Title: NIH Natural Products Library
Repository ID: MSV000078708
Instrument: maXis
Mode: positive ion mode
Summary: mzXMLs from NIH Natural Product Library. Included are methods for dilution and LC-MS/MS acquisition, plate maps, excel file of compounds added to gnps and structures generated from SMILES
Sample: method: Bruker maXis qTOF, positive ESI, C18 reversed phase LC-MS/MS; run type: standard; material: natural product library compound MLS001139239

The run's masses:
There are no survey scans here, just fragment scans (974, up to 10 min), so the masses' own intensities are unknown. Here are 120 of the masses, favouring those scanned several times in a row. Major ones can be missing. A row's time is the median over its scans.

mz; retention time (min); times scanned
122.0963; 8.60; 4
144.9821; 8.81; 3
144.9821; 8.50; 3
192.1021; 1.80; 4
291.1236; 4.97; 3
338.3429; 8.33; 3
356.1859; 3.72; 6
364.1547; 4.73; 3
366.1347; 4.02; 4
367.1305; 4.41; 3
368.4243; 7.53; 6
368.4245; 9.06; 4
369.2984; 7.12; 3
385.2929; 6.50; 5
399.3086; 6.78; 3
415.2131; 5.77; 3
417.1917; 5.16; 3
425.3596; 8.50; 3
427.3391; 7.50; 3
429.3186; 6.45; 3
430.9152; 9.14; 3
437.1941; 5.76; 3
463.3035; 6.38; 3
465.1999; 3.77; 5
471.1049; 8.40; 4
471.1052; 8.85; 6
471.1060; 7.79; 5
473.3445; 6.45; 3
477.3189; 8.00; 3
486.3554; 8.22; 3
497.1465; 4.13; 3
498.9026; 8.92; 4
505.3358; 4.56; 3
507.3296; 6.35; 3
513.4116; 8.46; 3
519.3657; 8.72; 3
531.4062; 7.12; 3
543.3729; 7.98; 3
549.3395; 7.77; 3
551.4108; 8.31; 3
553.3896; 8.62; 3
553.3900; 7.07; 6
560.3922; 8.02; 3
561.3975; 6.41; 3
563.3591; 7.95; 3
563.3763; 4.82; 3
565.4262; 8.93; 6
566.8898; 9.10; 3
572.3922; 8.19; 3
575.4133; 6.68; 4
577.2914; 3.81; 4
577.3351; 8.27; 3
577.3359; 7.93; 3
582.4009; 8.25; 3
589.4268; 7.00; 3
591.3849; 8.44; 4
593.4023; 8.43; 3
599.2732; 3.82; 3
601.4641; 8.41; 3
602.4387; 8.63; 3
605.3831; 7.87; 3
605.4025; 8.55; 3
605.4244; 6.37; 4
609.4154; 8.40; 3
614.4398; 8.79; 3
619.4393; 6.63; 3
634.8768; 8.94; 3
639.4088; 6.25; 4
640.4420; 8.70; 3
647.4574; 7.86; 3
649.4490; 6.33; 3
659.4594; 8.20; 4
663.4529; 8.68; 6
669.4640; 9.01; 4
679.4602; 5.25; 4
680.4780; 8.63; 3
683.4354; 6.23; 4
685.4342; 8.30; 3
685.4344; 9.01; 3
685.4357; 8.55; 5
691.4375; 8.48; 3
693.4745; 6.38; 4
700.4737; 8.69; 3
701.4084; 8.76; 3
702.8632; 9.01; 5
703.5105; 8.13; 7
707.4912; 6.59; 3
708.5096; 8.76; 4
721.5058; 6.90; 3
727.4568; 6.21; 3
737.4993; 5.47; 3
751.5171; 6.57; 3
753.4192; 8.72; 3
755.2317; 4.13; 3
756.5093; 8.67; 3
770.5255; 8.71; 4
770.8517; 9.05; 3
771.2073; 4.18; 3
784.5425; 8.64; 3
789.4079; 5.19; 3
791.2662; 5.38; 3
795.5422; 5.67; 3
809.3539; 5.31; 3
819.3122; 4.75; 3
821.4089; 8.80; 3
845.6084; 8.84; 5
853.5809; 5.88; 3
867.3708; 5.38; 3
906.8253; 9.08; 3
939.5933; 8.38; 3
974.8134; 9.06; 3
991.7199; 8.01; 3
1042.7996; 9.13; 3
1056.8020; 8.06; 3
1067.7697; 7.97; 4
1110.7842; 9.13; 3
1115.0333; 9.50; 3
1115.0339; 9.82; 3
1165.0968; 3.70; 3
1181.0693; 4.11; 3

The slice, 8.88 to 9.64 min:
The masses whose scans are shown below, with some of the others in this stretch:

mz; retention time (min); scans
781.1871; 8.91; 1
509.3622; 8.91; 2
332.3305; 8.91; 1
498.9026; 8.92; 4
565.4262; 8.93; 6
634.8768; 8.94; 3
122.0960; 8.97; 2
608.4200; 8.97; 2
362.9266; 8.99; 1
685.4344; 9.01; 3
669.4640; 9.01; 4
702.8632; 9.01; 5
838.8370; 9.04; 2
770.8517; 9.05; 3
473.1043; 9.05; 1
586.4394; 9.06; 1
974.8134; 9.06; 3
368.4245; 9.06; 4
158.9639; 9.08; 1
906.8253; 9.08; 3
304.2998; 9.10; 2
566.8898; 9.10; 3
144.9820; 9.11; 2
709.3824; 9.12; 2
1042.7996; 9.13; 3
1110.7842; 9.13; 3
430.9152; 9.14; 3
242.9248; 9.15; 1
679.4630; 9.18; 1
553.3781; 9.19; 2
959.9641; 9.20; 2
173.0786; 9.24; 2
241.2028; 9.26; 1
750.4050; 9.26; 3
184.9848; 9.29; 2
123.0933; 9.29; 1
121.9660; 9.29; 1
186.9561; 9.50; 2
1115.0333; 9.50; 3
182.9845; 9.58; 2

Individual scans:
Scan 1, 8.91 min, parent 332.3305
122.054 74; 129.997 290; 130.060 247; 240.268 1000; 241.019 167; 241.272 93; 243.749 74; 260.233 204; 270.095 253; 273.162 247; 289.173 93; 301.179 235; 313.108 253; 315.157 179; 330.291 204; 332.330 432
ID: Likely Benzyl-dimethyl-tetradecylammonium, CCCCCCCCCCCCCC[N+](C)(C)Cc1ccccc1 or a close isomer (C23H42N, [M]+). Some main peaks are unassigned, so the spectrum may be mixed.

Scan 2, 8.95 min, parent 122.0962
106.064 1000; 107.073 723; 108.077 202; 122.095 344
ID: [M+H]+ of C8H11N; best candidate, uncertain: N,N-Dimethylaniline, CN(C)c1ccccc1. Confidence 0.59.
Peak formulas, by exact mass: 122.095 C8H12N+ precursor; 106.064 C7H8N+ (CH4 lost)
Structure candidates for C8H11N [M+H]+, most likely first: N,N-Dimethylaniline, CN(C)c1ccccc1 59%; 2,4,6-Trimethylpyridine, Cc1cc(C)nc(C)c1 5%; other 36%

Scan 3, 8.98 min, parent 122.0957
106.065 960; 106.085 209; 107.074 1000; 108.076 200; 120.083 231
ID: [M+H]+ of C8H11N; best candidate, uncertain: N,N-Dimethylaniline, CN(C)c1ccccc1. Confidence 0.59.
Peak formulas, by exact mass: 106.065 C7H8N+ (CH4 lost)
Structure candidates for C8H11N [M+H]+, most likely first: N,N-Dimethylaniline, CN(C)c1ccccc1 59%; 2,4,6-Trimethylpyridine, Cc1cc(C)nc(C)c1 5%; other 36%

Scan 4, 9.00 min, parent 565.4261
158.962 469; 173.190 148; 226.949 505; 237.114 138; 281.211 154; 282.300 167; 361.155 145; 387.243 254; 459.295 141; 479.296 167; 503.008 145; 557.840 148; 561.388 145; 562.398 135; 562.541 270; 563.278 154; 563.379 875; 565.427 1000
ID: Small ions: 173.190 C11H25O+.

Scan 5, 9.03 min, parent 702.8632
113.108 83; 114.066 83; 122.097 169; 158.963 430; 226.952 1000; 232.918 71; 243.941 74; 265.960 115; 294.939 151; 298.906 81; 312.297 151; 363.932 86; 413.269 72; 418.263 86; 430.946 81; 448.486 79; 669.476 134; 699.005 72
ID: Small ions: 122.097 C8H12N+, 113.108 C6H13N2+.

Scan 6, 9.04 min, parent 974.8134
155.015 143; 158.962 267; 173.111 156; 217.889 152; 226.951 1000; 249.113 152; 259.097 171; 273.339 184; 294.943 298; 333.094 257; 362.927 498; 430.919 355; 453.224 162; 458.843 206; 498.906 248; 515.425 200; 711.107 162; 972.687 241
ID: Best ion formula, uncertain: C63H108NO6+. Some main peaks are unassigned, so the spectrum may be mixed.

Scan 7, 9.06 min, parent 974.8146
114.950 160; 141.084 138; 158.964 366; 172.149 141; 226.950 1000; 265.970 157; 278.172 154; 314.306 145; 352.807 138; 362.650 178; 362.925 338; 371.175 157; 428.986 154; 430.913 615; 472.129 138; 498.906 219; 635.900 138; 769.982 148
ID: Best ion formula, uncertain: C63H108NO6+. Some main peaks are unassigned, so the spectrum may be mixed.

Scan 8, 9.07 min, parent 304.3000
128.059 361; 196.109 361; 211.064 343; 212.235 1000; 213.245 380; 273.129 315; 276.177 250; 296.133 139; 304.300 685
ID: Best ion formula, uncertain: C21H38N+. Some main peaks are unassigned, so the spectrum may be mixed.

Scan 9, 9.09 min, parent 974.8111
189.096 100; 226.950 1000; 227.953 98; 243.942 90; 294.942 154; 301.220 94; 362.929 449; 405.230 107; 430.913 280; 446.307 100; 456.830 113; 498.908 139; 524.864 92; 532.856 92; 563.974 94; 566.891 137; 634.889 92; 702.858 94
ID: Best ion formula, uncertain: C63H108NO6+. A better scan would help confirm this. Some main peaks are unassigned, so the spectrum may be mixed.

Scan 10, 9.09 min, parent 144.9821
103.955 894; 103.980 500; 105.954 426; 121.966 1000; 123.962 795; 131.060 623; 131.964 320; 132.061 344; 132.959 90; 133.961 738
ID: Likely inorganic or metal-containing ion. Confidence 0.80.

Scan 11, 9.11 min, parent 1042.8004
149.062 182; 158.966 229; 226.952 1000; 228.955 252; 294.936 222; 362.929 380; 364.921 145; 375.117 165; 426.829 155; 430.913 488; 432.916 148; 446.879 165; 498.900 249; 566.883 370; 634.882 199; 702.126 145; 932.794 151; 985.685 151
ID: Best ion formula, uncertain: C64H109NNaO8+. Another ion of the same compound would help confirm this. Some main peaks are unassigned, so the spectrum may be mixed.

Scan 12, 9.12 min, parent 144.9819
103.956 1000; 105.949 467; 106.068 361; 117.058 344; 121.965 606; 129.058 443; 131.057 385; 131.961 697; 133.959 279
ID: Best ion formula, uncertain: C5H2N2NaS+. A better scan would help confirm this. Some main peaks are unassigned, so the spectrum may be mixed.

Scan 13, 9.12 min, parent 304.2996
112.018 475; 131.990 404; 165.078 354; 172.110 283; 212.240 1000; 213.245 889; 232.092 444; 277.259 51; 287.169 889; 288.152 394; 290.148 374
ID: Best ion formula, uncertain: C21H38N+.

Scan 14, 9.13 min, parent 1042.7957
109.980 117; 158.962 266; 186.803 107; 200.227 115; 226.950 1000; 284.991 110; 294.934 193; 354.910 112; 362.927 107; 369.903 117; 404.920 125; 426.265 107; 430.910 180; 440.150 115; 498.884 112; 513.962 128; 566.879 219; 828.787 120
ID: Best ion formula, uncertain: C64H109NNaO8+. Another ion of the same compound would help confirm this. Some main peaks are unassigned, so the spectrum may be mixed.

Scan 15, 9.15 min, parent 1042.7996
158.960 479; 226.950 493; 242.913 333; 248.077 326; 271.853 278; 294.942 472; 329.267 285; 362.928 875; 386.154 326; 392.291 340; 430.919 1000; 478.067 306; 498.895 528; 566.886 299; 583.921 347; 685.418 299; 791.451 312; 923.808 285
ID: Best ion formula, uncertain: C64H109NNaO8+. Another ion of the same compound would help confirm this. Some main peaks are unassigned, so the spectrum may be mixed.

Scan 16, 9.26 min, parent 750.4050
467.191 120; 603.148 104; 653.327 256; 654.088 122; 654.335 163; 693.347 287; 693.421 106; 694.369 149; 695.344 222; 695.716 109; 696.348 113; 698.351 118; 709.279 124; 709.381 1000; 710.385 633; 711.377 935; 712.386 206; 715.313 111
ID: Formula candidates: C39H60NO13+, score 0.18.

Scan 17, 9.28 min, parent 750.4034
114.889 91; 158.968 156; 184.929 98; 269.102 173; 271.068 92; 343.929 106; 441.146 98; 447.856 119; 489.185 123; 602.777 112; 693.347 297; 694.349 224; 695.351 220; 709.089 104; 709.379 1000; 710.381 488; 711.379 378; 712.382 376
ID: Precursor loses C4H8 to 694.349. Formula candidates: C32H65NO16P+, score 0.09.

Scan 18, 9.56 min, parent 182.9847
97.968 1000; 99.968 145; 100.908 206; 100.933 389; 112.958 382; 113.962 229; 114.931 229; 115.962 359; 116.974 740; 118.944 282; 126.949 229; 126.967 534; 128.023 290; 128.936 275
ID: Likely inorganic or metal-containing ion. A better scan would help confirm this. Confidence 0.78.

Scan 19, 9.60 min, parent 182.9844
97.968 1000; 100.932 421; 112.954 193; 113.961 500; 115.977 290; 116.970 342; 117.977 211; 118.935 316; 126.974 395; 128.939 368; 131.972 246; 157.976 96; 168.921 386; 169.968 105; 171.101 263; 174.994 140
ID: Likely inorganic or metal-containing ion. A better scan would help confirm this. Confidence 0.60.

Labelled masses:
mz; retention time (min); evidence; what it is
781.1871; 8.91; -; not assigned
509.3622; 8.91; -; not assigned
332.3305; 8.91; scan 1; likely Benzyl-dimethyl-tetradecylammonium or an isomer, C23H42N [M]+ (the spectrum may be mixed), usually a lab contaminant
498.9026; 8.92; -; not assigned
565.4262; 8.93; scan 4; not assigned
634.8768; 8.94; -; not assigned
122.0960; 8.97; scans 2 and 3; tentatively N,N-Dimethylaniline, C8H11N [M+H]+, usually a lab contaminant
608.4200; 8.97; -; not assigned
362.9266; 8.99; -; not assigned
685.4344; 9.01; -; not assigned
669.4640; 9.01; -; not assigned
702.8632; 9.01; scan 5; not assigned
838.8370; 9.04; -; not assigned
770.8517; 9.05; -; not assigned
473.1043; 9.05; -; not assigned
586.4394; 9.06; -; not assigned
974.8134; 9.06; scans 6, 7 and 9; tentatively C63H108NO6+ (the spectrum may be mixed)
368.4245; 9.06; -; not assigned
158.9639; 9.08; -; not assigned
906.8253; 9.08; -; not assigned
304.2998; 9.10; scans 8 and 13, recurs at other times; tentatively C21H38N+ (the spectrum may be mixed) (perhaps background, or a peak's tail)
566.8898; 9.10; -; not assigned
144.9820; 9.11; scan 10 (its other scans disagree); probably an inorganic or metal-containing ion
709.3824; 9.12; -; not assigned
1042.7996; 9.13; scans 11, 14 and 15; tentatively C64H109NNaO8+ (the spectrum may be mixed)
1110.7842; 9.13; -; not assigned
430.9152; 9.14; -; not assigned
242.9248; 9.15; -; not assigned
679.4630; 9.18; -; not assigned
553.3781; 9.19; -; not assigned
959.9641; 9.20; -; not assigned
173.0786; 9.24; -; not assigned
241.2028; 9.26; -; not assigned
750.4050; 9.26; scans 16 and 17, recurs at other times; not assigned (perhaps background, or a peak's tail)
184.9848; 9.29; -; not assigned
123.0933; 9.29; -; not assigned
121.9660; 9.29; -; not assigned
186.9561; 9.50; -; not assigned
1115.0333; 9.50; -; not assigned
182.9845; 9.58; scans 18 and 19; probably an inorganic or metal-containing ion